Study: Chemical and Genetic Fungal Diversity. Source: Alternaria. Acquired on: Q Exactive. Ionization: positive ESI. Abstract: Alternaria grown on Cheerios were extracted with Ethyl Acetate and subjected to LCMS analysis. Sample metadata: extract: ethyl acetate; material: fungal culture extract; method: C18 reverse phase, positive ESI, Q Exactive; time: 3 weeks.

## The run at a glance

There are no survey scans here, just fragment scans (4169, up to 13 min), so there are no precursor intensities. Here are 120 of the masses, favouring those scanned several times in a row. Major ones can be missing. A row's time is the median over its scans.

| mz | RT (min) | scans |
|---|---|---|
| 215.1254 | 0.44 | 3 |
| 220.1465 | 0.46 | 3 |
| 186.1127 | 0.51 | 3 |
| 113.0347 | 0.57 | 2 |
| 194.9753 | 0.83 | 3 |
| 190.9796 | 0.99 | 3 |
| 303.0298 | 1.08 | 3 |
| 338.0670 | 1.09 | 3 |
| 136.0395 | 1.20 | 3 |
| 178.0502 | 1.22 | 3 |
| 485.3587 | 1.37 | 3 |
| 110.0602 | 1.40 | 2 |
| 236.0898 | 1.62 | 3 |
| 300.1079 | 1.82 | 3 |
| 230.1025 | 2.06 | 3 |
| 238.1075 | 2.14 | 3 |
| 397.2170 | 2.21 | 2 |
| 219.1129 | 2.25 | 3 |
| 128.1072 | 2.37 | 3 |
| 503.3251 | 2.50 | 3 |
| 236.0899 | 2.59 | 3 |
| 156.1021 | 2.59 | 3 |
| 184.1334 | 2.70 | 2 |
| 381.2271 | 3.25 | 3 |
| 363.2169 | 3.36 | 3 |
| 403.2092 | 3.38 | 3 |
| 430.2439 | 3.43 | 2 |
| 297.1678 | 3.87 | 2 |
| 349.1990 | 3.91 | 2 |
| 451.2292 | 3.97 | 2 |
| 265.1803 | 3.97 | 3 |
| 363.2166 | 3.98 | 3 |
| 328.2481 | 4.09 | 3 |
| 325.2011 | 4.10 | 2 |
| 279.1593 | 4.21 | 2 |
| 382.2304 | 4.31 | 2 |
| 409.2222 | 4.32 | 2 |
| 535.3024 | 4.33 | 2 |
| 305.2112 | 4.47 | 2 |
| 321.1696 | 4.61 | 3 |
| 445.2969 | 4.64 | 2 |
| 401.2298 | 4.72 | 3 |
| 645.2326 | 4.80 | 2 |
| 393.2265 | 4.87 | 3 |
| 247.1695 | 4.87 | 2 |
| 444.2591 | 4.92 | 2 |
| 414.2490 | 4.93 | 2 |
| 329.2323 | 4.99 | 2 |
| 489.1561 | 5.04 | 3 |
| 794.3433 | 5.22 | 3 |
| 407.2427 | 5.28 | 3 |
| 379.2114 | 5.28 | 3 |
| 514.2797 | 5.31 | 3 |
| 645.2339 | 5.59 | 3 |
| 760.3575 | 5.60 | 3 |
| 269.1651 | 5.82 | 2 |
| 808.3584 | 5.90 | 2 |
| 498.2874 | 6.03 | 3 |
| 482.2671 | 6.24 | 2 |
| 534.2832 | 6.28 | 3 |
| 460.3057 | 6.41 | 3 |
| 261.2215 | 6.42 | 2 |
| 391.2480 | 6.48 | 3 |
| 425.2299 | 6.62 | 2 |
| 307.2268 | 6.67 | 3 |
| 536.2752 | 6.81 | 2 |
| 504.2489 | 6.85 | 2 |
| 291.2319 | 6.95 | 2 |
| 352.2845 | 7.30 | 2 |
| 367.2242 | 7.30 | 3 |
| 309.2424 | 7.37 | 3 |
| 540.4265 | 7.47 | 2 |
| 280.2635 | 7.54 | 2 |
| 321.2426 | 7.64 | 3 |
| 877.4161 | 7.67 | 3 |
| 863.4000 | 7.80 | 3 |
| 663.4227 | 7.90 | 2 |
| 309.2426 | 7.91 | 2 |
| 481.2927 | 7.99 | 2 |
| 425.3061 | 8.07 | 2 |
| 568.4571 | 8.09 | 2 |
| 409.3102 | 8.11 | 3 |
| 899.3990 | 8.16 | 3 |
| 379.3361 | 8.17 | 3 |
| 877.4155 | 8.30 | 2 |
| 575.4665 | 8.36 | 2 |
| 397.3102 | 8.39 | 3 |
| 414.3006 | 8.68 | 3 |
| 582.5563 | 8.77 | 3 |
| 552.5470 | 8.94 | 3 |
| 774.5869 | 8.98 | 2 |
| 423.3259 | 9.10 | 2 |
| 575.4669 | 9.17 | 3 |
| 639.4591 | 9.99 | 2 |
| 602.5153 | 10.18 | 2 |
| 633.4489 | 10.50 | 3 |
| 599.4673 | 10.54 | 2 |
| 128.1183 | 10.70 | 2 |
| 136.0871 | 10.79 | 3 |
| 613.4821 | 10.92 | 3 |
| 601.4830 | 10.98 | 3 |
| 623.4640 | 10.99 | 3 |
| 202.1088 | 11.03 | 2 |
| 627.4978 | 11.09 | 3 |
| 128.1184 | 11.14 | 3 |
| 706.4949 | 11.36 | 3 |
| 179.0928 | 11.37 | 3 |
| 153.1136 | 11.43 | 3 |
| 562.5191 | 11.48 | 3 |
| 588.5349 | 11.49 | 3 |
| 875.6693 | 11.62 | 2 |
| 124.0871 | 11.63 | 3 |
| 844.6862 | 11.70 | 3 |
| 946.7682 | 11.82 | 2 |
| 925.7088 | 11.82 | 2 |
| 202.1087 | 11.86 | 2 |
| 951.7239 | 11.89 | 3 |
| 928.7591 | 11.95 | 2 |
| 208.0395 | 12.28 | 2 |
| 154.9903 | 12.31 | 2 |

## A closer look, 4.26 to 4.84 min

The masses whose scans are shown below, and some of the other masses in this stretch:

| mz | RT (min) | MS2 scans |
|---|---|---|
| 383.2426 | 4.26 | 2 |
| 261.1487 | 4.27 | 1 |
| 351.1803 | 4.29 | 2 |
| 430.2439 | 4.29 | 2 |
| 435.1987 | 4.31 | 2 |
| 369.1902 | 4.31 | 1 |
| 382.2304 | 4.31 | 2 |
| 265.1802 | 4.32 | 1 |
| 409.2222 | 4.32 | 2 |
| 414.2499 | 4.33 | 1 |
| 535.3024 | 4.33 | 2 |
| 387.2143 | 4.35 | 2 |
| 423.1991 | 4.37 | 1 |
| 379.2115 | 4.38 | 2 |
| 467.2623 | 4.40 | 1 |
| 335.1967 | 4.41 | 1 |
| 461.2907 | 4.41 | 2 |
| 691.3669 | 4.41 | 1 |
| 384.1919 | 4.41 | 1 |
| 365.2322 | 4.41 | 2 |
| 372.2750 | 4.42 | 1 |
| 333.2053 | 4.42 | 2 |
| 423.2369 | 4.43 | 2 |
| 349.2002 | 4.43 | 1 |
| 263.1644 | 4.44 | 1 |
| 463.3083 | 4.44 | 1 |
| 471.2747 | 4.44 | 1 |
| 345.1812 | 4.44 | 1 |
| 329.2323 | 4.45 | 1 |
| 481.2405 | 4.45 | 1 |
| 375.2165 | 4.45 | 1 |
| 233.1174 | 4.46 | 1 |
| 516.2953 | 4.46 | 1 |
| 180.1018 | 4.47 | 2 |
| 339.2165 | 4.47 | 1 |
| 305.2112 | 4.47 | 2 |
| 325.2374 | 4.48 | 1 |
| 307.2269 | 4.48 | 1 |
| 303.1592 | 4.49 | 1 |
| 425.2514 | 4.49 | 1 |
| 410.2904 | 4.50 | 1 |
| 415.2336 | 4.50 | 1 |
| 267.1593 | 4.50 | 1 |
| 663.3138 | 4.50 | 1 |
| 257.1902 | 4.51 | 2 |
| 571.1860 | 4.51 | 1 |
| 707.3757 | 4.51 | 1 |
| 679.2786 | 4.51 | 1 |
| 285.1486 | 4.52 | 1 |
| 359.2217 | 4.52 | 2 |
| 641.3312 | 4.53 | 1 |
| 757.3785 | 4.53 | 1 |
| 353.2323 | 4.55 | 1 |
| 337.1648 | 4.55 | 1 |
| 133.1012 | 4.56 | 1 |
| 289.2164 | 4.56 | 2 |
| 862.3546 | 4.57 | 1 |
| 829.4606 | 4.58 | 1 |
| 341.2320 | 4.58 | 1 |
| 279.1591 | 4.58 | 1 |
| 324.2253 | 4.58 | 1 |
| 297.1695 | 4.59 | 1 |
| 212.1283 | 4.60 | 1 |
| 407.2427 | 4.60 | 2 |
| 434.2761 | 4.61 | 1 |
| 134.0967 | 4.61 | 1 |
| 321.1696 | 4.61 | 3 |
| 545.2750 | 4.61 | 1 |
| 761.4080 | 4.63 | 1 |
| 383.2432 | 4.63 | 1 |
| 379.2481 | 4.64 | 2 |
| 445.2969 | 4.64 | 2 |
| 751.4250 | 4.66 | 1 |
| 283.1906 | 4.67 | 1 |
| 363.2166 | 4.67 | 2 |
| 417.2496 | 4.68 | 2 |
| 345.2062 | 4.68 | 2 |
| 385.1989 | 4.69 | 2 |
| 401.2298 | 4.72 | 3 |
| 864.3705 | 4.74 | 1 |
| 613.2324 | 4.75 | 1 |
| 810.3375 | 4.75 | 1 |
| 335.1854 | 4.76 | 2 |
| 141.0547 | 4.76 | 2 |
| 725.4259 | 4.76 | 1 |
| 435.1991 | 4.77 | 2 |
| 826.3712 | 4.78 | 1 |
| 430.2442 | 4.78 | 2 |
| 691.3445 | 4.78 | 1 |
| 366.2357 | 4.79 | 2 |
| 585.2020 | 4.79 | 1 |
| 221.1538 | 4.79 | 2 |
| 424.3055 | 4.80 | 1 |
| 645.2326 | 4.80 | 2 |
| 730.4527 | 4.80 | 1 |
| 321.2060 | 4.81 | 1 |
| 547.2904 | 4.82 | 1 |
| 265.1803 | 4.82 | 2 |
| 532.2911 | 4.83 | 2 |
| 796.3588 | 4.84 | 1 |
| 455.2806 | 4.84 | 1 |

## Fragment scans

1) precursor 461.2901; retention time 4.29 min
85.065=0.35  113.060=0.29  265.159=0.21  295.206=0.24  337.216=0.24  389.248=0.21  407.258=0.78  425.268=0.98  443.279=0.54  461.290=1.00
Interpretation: Composition C27H41O6+; not identified further. Estimated probability 0.98. Class: Steroids and steroid derivatives.
Peak formulas, by exact mass: 461.290 = precursor | 443.279 = C27H39O5+ loss of H2O | 425.268 = C27H37O4+ loss of 2 H2O | 407.258 = C27H35O3+ loss of 3 H2O | 389.248 = C27H33O2+ | 295.206 = C21H27O+ loss of C6H14O5 | 113.060 = C6H9O2+ | 85.065 = C5H9O+

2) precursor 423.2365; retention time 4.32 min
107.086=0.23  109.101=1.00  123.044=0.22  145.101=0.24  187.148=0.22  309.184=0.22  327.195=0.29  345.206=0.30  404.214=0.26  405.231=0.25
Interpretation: By mass alone: 145.101 C11H13+, 123.044 C7H7O2+, 109.101 C8H13+, 107.086 C8H11+. Tentative formulas, best first: C23H35O7+ 0.15. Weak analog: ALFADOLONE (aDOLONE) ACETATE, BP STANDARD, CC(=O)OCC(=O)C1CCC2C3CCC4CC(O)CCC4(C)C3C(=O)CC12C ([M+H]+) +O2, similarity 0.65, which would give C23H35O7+.

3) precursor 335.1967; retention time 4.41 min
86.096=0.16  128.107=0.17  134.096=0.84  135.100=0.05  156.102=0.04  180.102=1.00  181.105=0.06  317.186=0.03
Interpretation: Ion C18H27N2O4+, likely [M+H]+ of C18H26N2O4; structure open. Estimated probability 1.00. Class: Carboxylic acids and derivatives.
Peak formulas, by exact mass: 180.102 = C10H14NO2+ loss of C8H13NO2 | 134.096 = C9H12N+ | 128.107 = C7H14NO+ | 86.096 = C5H12N+
Ranked candidates for C18H26N2O4 [M+H]+: Simplicilliumtide H, CCC(C)C(NC(C)=O)C(=O)N(C)C(Cc1ccccc1)C(=O)O, p=0.24 | CC(=O)NC(CC(C)C)C(=O)N(C)C(Cc1ccccc1)C(=O)O (in silico), p=0.06 | other, p=0.70

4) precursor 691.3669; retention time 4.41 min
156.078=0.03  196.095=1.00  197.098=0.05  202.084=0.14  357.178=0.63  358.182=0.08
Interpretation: Appears at about the same time as scan 3, and the two masses fit one molecule, C18H26N2O4, as [M+H]+ there and [2M+Na]+ here. The ion is then C36H52N4NaO8+.
Peak formulas, by exact mass: 357.178 = C18H26N2NaO4+ | 202.084 = C10H13NNaO2+ | 196.095 = C8H15NNaO3+

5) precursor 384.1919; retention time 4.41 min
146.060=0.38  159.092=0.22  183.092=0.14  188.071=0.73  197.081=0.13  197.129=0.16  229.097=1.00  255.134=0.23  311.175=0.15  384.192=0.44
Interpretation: Ion C21H26N3O4+, likely [M+H]+ of C21H25N3O4; structure open. Estimated probability 0.92.
Peak formulas, by exact mass: 384.192 = precursor | 311.175 = C19H23N2O2+ loss of C2H3NO2 | 255.134 = C12H19N2O4+ loss of C9H7N | 229.097 = C13H13N2O2+ loss of C8H13NO2 | 197.129 = C10H17N2O2+ loss of C11H9NO2 | 197.081 = C10H13O4+ loss of C11H13N3 | 188.071 = C11H10NO2+ loss of C10H16N2O2 | 183.092 = C12H11N2+ | 159.092 = C10H11N2+ | 146.060 = C9H8NO+

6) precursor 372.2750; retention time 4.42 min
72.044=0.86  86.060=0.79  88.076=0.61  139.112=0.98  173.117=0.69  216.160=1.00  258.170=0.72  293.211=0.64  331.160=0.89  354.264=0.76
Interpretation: Composition C20H38NO5+; not identified further. Estimated probability 0.99.
Peak formulas, by exact mass: 354.264 = C20H36NO4+ loss of H2O | 293.211 = C18H29O3+ | 258.170 = C13H24NO4+ loss of C7H14O | 216.160 = C11H22NO3+ loss of C9H16O2 | 173.117 = C9H17O3+ loss of C11H21NO2 | 139.112 = C9H15O+ | 88.076 = C4H10NO+ | 86.060 = C4H8NO+ | 72.044 = C3H6NO+

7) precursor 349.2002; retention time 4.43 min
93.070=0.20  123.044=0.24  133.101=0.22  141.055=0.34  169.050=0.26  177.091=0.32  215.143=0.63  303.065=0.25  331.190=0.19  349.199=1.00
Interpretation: Composition C20H29O5+; not identified further. Estimated probability 0.99.
Peak formulas, by exact mass: 349.199 = precursor | 331.190 = C20H27O4+ loss of H2O | 215.143 = C15H19O+ loss of C5H10O4 | 177.091 = C11H13O2+ loss of C9H16O3 | 169.050 = C8H9O4+ loss of C12H20O | 141.055 = C7H9O3+ | 133.101 = C10H13+ | 123.044 = C7H7O2+ | 93.070 = C7H9+

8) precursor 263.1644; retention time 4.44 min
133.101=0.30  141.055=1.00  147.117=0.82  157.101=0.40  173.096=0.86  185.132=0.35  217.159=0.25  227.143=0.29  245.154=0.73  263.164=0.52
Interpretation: Composition C16H23O3+; not identified further. Estimated probability 1.00.
Peak formulas, by exact mass: 263.164 = precursor | 245.154 = C16H21O2+ loss of H2O | 227.143 = C16H19O+ loss of 2 H2O | 217.159 = C15H21O+ loss of CH2O2 | 185.132 = C14H17+ loss of C2H6O3 | 173.096 = C12H13O+ loss of C4H10O2 | 157.101 = C12H13+ loss of C4H10O3 | 147.117 = C11H15+ loss of C5H8O3 | 141.055 = C7H9O3+ loss of C9H14 | 133.101 = C10H13+ loss of C6H10O3

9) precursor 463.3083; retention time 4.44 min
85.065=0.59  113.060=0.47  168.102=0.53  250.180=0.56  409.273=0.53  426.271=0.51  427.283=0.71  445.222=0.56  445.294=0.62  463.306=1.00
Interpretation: By mass alone: 113.060 C6H9O2+, 85.065 C5H9O+.

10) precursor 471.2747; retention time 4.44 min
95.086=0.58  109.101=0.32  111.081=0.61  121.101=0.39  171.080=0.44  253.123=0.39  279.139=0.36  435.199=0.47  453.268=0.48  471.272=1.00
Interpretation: Composition C28H39O6+; not identified further. Estimated probability 0.95.
Peak formulas, by exact mass: 471.272 = precursor | 279.139 = C19H19O2+ loss of C9H20O4 | 253.123 = C17H17O2+ | 171.080 = C12H11O+ | 111.081 = C7H11O+ | 109.101 = C8H13+ | 95.086 = C7H11+

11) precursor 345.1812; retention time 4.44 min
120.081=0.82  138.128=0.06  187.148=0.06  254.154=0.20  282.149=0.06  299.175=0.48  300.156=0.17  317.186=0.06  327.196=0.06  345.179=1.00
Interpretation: Ion C19H25N2O4+, likely [M+H]+ of C19H24N2O4; structure open. Estimated probability 0.75. Class: Carboxylic acids and derivatives.
Peak formulas, by exact mass: 345.179 = precursor | 317.186 = C18H25N2O3+ loss of CO | 299.175 = C18H23N2O2+ loss of CH2O2 | 282.149 = C18H20NO2+ loss of CH5NO2 | 254.154 = C17H20NO+ loss of C2H5NO3 | 187.148 = C14H19+ loss of C5H6N2O4 | 138.128 = C9H16N+ | 120.081 = C8H10N+

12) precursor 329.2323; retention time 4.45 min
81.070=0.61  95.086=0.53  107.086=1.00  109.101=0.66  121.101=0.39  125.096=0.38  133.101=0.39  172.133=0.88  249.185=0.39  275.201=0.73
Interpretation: Composition C18H33O5+; not identified further. Estimated probability 1.00.
Peak formulas, by exact mass: 275.201 = C18H27O2+ loss of 3 H2O | 249.185 = C16H25O2+ | 133.101 = C10H13+ | 125.096 = C8H13O+ | 109.101 = C8H13+ | 107.086 = C8H11+ | 95.086 = C7H11+ | 81.070 = C6H9+

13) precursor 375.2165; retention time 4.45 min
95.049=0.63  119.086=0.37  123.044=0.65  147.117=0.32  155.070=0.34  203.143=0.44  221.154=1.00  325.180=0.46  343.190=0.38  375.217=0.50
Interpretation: Composition C22H31O5+; not identified further. Estimated probability 1.00. Class: Prenol lipids.
Peak formulas, by exact mass: 375.217 = precursor | 343.190 = C21H27O4+ loss of CH4O | 325.180 = C21H25O3+ | 221.154 = C14H21O2+ loss of C8H10O3 | 203.143 = C14H19O+ loss of C8H12O4 | 155.070 = C8H11O3+ | 147.117 = C11H15+ | 123.044 = C7H7O2+ | 119.086 = C9H11+ | 95.049 = C6H7O+

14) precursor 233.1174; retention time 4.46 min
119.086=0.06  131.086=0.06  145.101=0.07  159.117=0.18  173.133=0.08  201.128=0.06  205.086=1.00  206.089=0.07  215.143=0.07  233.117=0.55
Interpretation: Composition C14H17O3+; not identified further. Estimated probability 0.99.
Peak formulas, by exact mass: 233.117 = precursor | 205.086 = C12H13O3+ loss of C2H4 | 159.117 = C12H15+ loss of C2H2O3 | 145.101 = C11H13+ loss of C3H4O3 | 131.086 = C10H11+ loss of C4H6O3 | 119.086 = C9H11+ loss of C5H6O3

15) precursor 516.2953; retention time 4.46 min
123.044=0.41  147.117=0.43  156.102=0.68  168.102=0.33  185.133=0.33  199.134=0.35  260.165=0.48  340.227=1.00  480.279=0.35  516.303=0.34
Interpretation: Ion C29H42NO7+, likely [M+H]+ of C29H41NO7; structure open. Estimated probability 0.82.
Peak formulas, by exact mass: 340.227 = C22H30NO2+ loss of C7H12O5 | 260.165 = C16H22NO2+ | 199.134 = C11H19O3+ | 185.133 = C14H17+ | 168.102 = C9H14NO2+ | 156.102 = C8H14NO2+ | 147.117 = C11H15+ | 123.044 = C7H7O2+

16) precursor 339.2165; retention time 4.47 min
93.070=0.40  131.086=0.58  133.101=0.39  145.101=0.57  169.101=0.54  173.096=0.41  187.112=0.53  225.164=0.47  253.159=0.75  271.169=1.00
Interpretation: Ion C19H31O5+, likely [M+H]+ of C19H30O5; structure open. Estimated probability 0.91.
Peak formulas, by exact mass: 271.169 = C18H23O2+ | 253.159 = C18H21O+ | 225.164 = C17H21+ | 173.096 = C12H13O+ | 169.101 = C13H13+ | 145.101 = C11H13+ loss of C8H18O5 | 133.101 = C10H13+ | 131.086 = C10H11+ | 93.070 = C7H9+

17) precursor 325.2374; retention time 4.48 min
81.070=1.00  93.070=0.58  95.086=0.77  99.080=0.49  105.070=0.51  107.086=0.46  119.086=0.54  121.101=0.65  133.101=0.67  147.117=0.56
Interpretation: Ion C19H33O4+, likely [M+H]+ of C19H32O4; structure open. Estimated probability 0.87.
Peak formulas, by exact mass: 147.117 = C11H15+ loss of C8H18O4 | 133.101 = C10H13+ loss of C9H20O4 | 119.086 = C9H11+ | 107.086 = C8H11+ | 105.070 = C8H9+ | 99.080 = C6H11O+ | 95.086 = C7H11+ | 93.070 = C7H9+ | 81.070 = C6H9+

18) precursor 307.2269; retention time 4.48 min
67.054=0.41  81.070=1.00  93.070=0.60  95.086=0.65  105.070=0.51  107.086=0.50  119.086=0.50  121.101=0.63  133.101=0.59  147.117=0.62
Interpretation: Appears at about the same time as scan 17, and together they fit one molecule, C19H32O4, as [M+H]+ there and [M+H-H2O]+ here. A weak lead: MG 16:3, C19H32O4, [M+H-H2O]+. Estimated probability 0.56.
Peak formulas, by exact mass: 147.117 = C11H15+ loss of C8H16O3 | 133.101 = C10H13+ loss of C9H18O3 | 119.086 = C9H11+ loss of C10H20O3 | 107.086 = C8H11+ | 105.070 = C8H9+ | 95.086 = C7H11+ | 93.070 = C7H9+ | 81.070 = C6H9+ | 67.054 = C5H7+

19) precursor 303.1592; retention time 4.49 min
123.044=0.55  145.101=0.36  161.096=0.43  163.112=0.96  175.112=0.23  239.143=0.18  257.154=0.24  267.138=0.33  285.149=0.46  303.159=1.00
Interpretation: Composition C18H23O4+; not identified further. Estimated probability 1.00.
Peak formulas, by exact mass: 303.159 = precursor | 285.149 = C18H21O3+ loss of H2O | 267.138 = C18H19O2+ loss of 2 H2O | 257.154 = C17H21O2+ loss of CH2O2 | 239.143 = C17H19O+ loss of CH2O2 + H2O | 175.112 = C12H15O+ loss of C6H8O3 | 163.112 = C11H15O+ loss of C7H8O3 | 161.096 = C11H13O+ loss of C7H10O3 | 145.101 = C11H13+ loss of C7H10O4 | 123.044 = C7H7O2+ loss of C11H16O2

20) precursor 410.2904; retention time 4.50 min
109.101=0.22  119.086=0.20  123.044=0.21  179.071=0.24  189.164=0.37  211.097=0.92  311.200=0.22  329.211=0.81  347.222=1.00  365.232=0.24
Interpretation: Ion C23H40NO5+, likely [M+NH4]+ of C23H36O5; structure open. Estimated probability 0.92. Class: Prenol lipids.
Peak formulas, by exact mass: 365.232 = C21H33O5+ loss of C2H7N | 347.222 = C21H31O4+ | 329.211 = C21H29O3+ | 311.200 = C21H27O2+ | 211.097 = C11H15O4+ loss of C12H25NO | 189.164 = C14H21+ | 179.071 = C10H11O3+ | 123.044 = C7H7O2+ | 119.086 = C9H11+ | 109.101 = C8H13+

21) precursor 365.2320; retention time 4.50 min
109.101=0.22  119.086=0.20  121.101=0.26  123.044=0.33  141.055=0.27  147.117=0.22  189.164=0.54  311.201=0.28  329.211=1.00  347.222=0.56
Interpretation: Composition C21H33O5+; not identified further. Estimated probability 1.00.
Peak formulas, by exact mass: 347.222 = C21H31O4+ loss of H2O | 329.211 = C21H29O3+ loss of 2 H2O | 311.201 = C21H27O2+ loss of 3 H2O | 189.164 = C14H21+ loss of C7H12O5 | 147.117 = C11H15+ | 141.055 = C7H9O3+ | 123.044 = C7H7O2+ | 119.086 = C9H11+ | 109.101 = C8H13+

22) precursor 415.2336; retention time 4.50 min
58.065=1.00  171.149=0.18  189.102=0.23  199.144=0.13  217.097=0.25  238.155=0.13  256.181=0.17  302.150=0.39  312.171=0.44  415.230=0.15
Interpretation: C22H30N4O4, seen as [M+H]+. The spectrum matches Tentoxin, CC(C)CC1NC(=O)C(C)N(C)C(=O)CNC(=O)C(=Cc2ccccc2)N(C)C1=O (MSI level 2). A positional isomer or stereoisomer could give the same spectrum. Class: Carboxylic acids and derivatives.
Peak formulas, by exact mass: 415.230 = precursor | 312.171 = C18H22N3O2+ loss of C4H9NO2 | 302.150 = C16H20N3O3+ loss of C6H11NO | 256.181 = C16H22N3+ loss of C6H9NO4 | 238.155 = C12H20N3O2+ loss of C10H11NO2 | 217.097 = C12H13N2O2+ loss of C10H18N2O2 | 199.144 = C10H19N2O2+ | 189.102 = C11H13N2O+ | 171.149 = C9H19N2O+ | 58.065 = C3H8N+

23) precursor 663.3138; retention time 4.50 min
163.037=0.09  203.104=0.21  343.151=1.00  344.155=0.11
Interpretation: Composition C36H48NaO10+; not identified further. Estimated probability 0.92.
Peak formulas, by exact mass: 343.151 = C18H24NaO5+ | 203.104 = C11H16NaO2+ | 163.037 = C7H8NaO3+

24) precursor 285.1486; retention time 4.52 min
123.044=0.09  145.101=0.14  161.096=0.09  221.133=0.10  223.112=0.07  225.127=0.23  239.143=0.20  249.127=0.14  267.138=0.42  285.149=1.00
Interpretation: Composition C18H21O3+; not identified further. Estimated probability 1.00.
Peak formulas, by exact mass: 285.149 = precursor | 267.138 = C18H19O2+ loss of H2O | 249.127 = C18H17O+ loss of 2 H2O | 239.143 = C17H19O+ loss of CH2O2 | 225.127 = C16H17O+ loss of C2H4O2 | 223.112 = C16H15O+ loss of C2H6O2 | 221.133 = C17H17+ loss of CH2O2 + H2O | 161.096 = C11H13O+ loss of C7H8O2 | 145.101 = C11H13+ loss of C7H8O3 | 123.044 = C7H7O2+ loss of C11H14O

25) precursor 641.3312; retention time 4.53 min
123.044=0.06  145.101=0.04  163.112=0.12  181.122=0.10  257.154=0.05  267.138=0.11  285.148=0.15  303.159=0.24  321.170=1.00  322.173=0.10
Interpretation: Composition C36H49O10+; not identified further. Estimated probability 0.93.
Peak formulas, by exact mass: 321.170 = C18H25O5+ | 303.159 = C18H23O4+ | 285.148 = C18H21O3+ | 267.138 = C18H19O2+ | 257.154 = C17H21O2+ | 181.122 = C11H17O2+ | 163.112 = C11H15O+ | 145.101 = C11H13+ | 123.044 = C7H7O2+

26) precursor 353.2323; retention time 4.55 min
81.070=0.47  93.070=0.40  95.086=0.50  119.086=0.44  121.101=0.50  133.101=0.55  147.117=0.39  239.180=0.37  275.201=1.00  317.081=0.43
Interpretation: Ion C20H33O5+, likely [M+H]+ of C20H32O5; structure open. Estimated probability 0.74.
Peak formulas, by exact mass: 275.201 = C18H27O2+ loss of C2H6O3 | 239.180 = C18H23+ | 147.117 = C11H15+ | 133.101 = C10H13+ | 119.086 = C9H11+ | 95.086 = C7H11+ | 93.070 = C7H9+ | 81.070 = C6H9+

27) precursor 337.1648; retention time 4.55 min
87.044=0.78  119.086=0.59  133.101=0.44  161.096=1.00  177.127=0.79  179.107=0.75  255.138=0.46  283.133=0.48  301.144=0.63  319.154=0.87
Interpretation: Ion C18H25O6+; neutral C18H24O6, RDBE 7; structure open.
Peak formulas, by exact mass: 319.154 = C18H23O5+ loss of H2O | 301.144 = C18H21O4+ loss of 2 H2O | 283.133 = C18H19O3+ loss of 3 H2O | 255.138 = C17H19O2+ | 179.107 = C11H15O2+ loss of C7H10O4 | 177.127 = C12H17O+ loss of C6H8O5 | 161.096 = C11H13O+ loss of C7H12O5 | 133.101 = C10H13+ | 119.086 = C9H11+ | 87.044 = C4H7O2+

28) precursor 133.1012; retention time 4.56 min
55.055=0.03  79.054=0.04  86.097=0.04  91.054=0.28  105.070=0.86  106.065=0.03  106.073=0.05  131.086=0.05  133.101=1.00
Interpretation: Composition C10H13+; not identified further. Possibly formed in the source. Estimated probability 1.00.
Peak formulas, by exact mass: 133.101 = precursor | 105.070 = C8H9+ loss of C2H4 | 91.054 = C7H7+ loss of C3H6 | 79.054 = C6H7+ loss of C4H6

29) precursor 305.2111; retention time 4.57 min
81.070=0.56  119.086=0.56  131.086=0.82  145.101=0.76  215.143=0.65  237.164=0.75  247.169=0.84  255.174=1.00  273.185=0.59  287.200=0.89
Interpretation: Composition C19H29O3+; not identified further. Estimated probability 1.00.
Peak formulas, by exact mass: 287.200 = C19H27O2+ loss of H2O | 273.185 = C18H25O2+ loss of CH4O | 255.174 = C18H23O+ | 247.169 = C16H23O2+ loss of C3H6O | 237.164 = C18H21+ | 215.143 = C15H19O+ loss of C4H10O2 | 145.101 = C11H13+ loss of C8H16O3 | 131.086 = C10H11+ loss of C9H18O3 | 119.086 = C9H11+ loss of C10H18O3 | 81.070 = C6H9+

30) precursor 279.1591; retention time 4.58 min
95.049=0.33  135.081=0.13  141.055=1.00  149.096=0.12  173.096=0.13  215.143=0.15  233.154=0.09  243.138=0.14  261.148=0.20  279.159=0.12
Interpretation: Composition C16H23O4+; not identified further. Estimated probability 1.00.
Peak formulas, by exact mass: 279.159 = precursor | 261.148 = C16H21O3+ loss of H2O | 243.138 = C16H19O2+ loss of 2 H2O | 233.154 = C15H21O2+ loss of CH2O2 | 215.143 = C15H19O+ loss of CH2O2 + H2O | 173.096 = C12H13O+ loss of C4H10O3 | 149.096 = C10H13O+ loss of C6H10O3 | 141.055 = C7H9O3+ loss of C9H14O | 135.081 = C9H11O+ loss of C7H12O3 | 95.049 = C6H7O+ loss of C10H16O3

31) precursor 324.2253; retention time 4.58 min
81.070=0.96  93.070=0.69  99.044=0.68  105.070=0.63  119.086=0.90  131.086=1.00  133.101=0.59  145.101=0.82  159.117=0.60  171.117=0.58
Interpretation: By mass alone: 119.086 C9H11+, 105.070 C8H9+, 99.044 C5H7O2+, 93.070 C7H9+, 81.070 C6H9+.

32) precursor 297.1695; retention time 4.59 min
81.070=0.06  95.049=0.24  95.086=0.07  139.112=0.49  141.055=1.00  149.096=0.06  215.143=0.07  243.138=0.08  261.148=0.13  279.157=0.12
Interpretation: Ion C16H25O5+, likely [M+H]+ of C16H24O5; structure open. Estimated probability 0.85.
Peak formulas, by exact mass: 261.148 = C16H21O3+ loss of 2 H2O | 243.138 = C16H19O2+ loss of 3 H2O | 215.143 = C15H19O+ | 149.096 = C10H13O+ loss of C6H12O4 | 141.055 = C7H9O3+ loss of C9H16O2 | 139.112 = C9H15O+ loss of C7H10O4 | 95.086 = C7H11+ | 95.049 = C6H7O+ | 81.070 = C6H9+

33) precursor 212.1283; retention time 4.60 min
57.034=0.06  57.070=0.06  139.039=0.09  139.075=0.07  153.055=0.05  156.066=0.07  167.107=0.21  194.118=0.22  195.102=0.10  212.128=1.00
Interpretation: Ion C11H18NO3+, likely [M+H]+ of C11H17NO3; structure open. Estimated probability 0.86.
Peak formulas, by exact mass: 212.128 = precursor | 195.102 = C11H15O3+ loss of NH3 | 194.118 = C11H16NO2+ loss of H2O | 167.107 = C10H15O2+ loss of CH3NO | 156.066 = C7H10NO3+ loss of C4H8 | 153.055 = C8H9O3+ loss of C3H9N | 139.075 = C8H11O2+ loss of C3H7NO | 139.039 = C7H7O3+ loss of C4H11N | 57.070 = C4H9+ loss of C7H9NO3 | 57.034 = C3H5O+ loss of C8H13NO2

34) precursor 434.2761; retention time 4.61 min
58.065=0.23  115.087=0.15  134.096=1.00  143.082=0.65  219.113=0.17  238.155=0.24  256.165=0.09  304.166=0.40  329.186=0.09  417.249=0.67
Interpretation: Ion C22H36N5O4+, likely [M+NH4]+ of C22H32N4O4; structure open. Estimated probability 0.99. Class: Carboxylic acids and derivatives.
Peak formulas, by exact mass: 417.249 = C22H33N4O4+ loss of NH3 | 329.186 = C19H25N2O3+ loss of C3H11N3O | 304.166 = C16H22N3O3+ loss of C6H14N2O | 256.165 = C12H22N3O3+ loss of C10H14N2O | 238.155 = C12H20N3O2+ loss of C10H16N2O2 | 219.113 = C12H15N2O2+ | 143.082 = C6H11N2O2+ | 134.096 = C9H12N+ | 115.087 = C5H11N2O+ | 58.065 = C3H8N+

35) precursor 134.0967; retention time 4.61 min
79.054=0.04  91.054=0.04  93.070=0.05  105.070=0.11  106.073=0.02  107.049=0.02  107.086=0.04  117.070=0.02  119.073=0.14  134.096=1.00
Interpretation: Composition C9H12N+; not identified further. Estimated probability 1.00.
Peak formulas, by exact mass: 134.096 = precursor | 119.073 = C8H9N+• | 117.070 = C9H9+ loss of NH3 | 107.086 = C8H11+ loss of HCN | 105.070 = C8H9+ loss of CH3N | 93.070 = C7H9+ loss of C2H3N | 91.054 = C7H7+ loss of C2H5N | 79.054 = C6H7+ loss of C3H5N

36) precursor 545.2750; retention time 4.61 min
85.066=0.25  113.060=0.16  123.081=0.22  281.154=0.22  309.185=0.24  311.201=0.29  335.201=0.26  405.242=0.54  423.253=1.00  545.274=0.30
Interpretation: Composition C30H41O9+; not identified further. Estimated probability 0.95.
Peak formulas, by exact mass: 545.274 = precursor | 423.253 = C27H35O4+ loss of C3H6O5 | 405.242 = C27H33O3+ loss of C3H8O6 | 335.201 = C23H27O2+ | 311.201 = C21H27O2+ | 309.185 = C21H25O2+ | 281.154 = C19H21O2+ | 123.081 = C8H11O+ | 113.060 = C6H9O2+ | 85.066 = C5H9O+

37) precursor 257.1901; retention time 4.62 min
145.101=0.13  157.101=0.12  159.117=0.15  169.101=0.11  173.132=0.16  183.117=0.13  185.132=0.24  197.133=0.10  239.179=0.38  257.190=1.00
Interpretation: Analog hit: 12-Hydroxy lauric acid | O=C(O)CCCCCCCCCCCO | [M+H-2H2O]+ | delta +76.0313 | +C6H4. Ion formula C18H25O+. The link is tentative.
Peak formulas, by exact mass: 257.190 = precursor | 239.179 = C18H23+ loss of H2O | 197.133 = C15H17+ loss of C3H8O | 185.132 = C14H17+ loss of C4H8O | 183.117 = C14H15+ loss of C4H10O | 173.132 = C13H17+ loss of C5H8O | 169.101 = C13H13+ loss of C5H12O | 159.117 = C12H15+ loss of C6H10O | 157.101 = C12H13+ loss of C6H12O | 145.101 = C11H13+ loss of C7H12O

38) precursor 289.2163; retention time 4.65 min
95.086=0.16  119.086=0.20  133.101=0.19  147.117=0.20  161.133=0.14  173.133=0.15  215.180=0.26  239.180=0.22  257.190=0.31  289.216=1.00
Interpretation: Appears at about the same time as scan 18, and together they fit one molecule, C19H32O4, as [M+H-H2O]+ there and [M+H-2H2O]+ here. So this ion is probably C19H29O2+.
Peak formulas, by exact mass: 289.216 = precursor | 257.190 = C18H25O+ loss of CH4O | 239.180 = C18H23+ | 215.180 = C16H23+ loss of C3H6O2 | 173.133 = C13H17+ loss of C6H12O2 | 161.133 = C12H17+ loss of C7H12O2 | 147.117 = C11H15+ loss of C8H14O2 | 133.101 = C10H13+ loss of C9H16O2 | 119.086 = C9H11+ loss of C10H18O2 | 95.086 = C7H11+ loss of C12H18O2

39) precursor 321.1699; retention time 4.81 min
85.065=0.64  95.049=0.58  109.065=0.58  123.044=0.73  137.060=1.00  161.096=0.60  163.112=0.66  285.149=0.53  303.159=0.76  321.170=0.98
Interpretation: Composition C18H25O5+; not identified further. Estimated probability 1.00.
Peak formulas, by exact mass: 321.170 = precursor | 303.159 = C18H23O4+ loss of H2O | 285.149 = C18H21O3+ loss of 2 H2O | 163.112 = C11H15O+ loss of C7H10O4 | 161.096 = C11H13O+ loss of C7H12O4 | 137.060 = C8H9O2+ loss of C10H16O3 | 123.044 = C7H7O2+ loss of C11H18O3 | 109.065 = C7H9O+ | 95.049 = C6H7O+ | 85.065 = C5H9O+

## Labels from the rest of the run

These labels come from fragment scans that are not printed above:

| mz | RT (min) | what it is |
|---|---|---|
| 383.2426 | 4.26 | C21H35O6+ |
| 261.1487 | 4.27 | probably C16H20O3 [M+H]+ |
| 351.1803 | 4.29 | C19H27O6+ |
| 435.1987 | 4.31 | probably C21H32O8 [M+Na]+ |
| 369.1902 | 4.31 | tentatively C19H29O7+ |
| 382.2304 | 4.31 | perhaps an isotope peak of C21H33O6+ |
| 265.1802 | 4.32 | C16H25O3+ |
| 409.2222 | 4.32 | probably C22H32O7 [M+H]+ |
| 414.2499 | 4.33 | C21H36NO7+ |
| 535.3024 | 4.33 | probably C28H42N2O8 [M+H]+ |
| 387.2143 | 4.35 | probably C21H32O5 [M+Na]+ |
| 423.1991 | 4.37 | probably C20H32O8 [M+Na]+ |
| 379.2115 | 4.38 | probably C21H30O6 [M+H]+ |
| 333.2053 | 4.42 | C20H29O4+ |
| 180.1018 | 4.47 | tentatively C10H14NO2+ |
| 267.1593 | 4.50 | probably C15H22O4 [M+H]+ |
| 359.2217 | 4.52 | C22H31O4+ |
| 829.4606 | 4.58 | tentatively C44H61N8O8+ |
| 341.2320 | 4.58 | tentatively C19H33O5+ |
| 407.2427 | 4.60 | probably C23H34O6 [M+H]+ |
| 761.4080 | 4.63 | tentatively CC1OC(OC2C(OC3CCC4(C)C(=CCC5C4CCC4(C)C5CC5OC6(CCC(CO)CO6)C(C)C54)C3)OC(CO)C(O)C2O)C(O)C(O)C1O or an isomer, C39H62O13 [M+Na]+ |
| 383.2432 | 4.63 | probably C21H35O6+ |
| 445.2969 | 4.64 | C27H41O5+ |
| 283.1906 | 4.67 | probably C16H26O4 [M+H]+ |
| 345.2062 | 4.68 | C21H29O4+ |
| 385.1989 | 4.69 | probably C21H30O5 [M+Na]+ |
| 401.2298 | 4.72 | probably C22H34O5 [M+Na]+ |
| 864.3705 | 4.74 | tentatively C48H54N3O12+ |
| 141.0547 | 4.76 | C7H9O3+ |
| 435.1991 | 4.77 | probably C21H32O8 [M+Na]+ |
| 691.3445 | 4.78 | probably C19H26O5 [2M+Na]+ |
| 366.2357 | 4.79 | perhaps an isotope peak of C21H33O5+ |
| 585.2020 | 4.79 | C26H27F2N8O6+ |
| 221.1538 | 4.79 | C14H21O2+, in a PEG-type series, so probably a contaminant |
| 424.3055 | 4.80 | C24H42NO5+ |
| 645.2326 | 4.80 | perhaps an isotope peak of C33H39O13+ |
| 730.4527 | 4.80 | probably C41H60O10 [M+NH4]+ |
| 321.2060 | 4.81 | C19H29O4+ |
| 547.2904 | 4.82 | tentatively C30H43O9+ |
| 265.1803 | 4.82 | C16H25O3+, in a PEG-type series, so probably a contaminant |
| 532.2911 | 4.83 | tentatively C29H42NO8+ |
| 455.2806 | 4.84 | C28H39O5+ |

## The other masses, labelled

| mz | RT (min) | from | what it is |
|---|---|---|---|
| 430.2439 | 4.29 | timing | probably [M+NH4]+ of the molecule that gives 435.1987 (C21H32O8) |
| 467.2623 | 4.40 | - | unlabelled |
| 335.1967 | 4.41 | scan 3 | probably C18H26N2O4 [M+H]+ |
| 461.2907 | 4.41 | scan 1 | C27H41O6+ |
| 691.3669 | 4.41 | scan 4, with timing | probably [2M+Na]+ of the molecule that gives 335.1967 (C18H26N2O4) |
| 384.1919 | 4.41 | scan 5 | probably C21H25N3O4 [M+H]+ |
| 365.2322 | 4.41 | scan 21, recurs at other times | C21H33O5+ (perhaps background, or a peak's tail) |
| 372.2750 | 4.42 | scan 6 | C20H38NO5+ |
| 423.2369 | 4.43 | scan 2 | unlabelled |
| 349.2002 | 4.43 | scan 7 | C20H29O5+ |
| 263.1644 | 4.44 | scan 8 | C16H23O3+ |
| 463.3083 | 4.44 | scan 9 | unlabelled |
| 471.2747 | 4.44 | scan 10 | C28H39O6+ |
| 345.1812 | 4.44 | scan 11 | probably C19H24N2O4 [M+H]+ |
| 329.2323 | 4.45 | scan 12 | C18H33O5+ |
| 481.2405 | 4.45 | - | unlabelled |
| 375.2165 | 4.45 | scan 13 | C22H31O5+ |
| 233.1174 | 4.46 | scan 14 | C14H17O3+ |
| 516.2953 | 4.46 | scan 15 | probably C29H41NO7 [M+H]+ |
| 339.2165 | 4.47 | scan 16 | probably C19H30O5 [M+H]+ |
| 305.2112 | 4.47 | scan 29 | C19H29O3+ |
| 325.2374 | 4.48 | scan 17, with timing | probably [M+H]+ of the molecule that gives 307.2269 (tentatively MG 16:3) |
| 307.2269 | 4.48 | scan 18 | tentatively MG 16:3, C19H32O4 [M+H-H2O]+ |
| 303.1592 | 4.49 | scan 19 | C18H23O4+ |
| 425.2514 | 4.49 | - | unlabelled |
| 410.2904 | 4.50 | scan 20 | probably C23H36O5 [M+NH4]+ |
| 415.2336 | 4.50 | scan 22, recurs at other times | putatively Tentoxin or an isomer, C22H30N4O4 [M+H]+ (perhaps background, or a peak's tail) |
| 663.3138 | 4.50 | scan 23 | C36H48NaO10+ |
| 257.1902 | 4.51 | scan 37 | C18H25O+ |
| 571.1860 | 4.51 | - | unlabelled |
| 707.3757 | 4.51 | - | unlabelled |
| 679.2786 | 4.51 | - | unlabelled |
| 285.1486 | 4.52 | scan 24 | C18H21O3+ |
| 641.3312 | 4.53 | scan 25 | C36H49O10+ |
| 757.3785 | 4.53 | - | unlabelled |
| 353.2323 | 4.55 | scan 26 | probably C20H32O5 [M+H]+, in a PEG-type series, so probably a contaminant |
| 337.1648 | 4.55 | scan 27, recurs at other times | C18H25O6+ (perhaps background, or a peak's tail) |
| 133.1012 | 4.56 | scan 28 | C10H13+ |
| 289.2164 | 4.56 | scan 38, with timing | probably [M+H-2H2O]+ of the molecule that gives 307.2269 (tentatively MG 16:3) |
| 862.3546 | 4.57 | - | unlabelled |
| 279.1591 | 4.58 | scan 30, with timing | probably [M+H-H2O]+ of the molecule that gives 297.1695 (C16H24O5) |
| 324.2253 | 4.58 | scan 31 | unlabelled |
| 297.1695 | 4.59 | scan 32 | probably C16H24O5 [M+H]+ |
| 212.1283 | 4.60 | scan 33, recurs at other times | probably C11H17NO3 [M+H]+ (perhaps background, or a peak's tail) |
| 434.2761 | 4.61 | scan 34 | probably C22H32N4O4 [M+NH4]+ |
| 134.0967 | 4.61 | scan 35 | C9H12N+ |
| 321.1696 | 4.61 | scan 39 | C18H25O5+ |
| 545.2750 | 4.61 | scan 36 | C30H41O9+ |
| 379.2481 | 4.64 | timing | probably [M+H]+ of the molecule that gives 401.2298 (C22H34O5) |
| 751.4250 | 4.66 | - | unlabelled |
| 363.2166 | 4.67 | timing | probably [M+H]+ of the molecule that gives 385.1989 (C21H30O5) |
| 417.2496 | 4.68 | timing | probably [M+H]+ of the molecule that gives 434.2761 (C22H32N4O4) |
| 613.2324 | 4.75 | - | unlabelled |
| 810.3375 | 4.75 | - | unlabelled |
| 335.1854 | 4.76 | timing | probably [M+H]+ of the molecule that gives 691.3445 (C19H26O5) |
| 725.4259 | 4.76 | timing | probably [2M+H]+ of the molecule that gives 385.1989 (C21H30O5) |
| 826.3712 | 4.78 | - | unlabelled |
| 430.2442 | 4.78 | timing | probably [M+NH4]+ of the molecule that gives 435.1991 (C21H32O8) |
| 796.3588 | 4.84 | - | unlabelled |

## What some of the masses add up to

- At 4.31 min, 2 masses probably come from one molecule, C21H32O8: 435.1987 [M+Na]+ and 430.2439 [M+NH4]+.
- At 4.41 min, 2 masses probably come from one molecule, C18H26N2O4: 335.1967 [M+H]+ and 691.3669 [2M+Na]+.
- At 4.48 min, 3 masses probably come from one molecule, tentatively MG 16:3 (C19H32O4): 307.2269 [M+H-H2O]+, 325.2374 [M+H]+ and 289.2164 [M+H-2H2O]+.
- At 4.59 min, 2 masses probably come from one molecule, C16H24O5: 297.1695 [M+H]+ and 279.1591 [M+H-H2O]+.
- At 4.61 min, 2 masses probably come from one molecule, C22H32N4O4: 434.2761 [M+NH4]+ and 417.2496 [M+H]+.
- At 4.69 min, 3 masses probably come from one molecule, C21H30O5: 385.1989 [M+Na]+, 363.2166 [M+H]+ and 725.4259 [2M+H]+.
- At 4.72 min, 2 masses probably come from one molecule, C22H34O5: 401.2298 [M+Na]+ and 379.2481 [M+H]+.
- At 4.77 min, 2 masses probably come from one molecule, C21H32O8: 435.1991 [M+Na]+ and 430.2442 [M+NH4]+.
- At 4.78 min, 2 masses probably come from one molecule, C19H26O5: 691.3445 [2M+Na]+ and 335.1854 [M+H]+.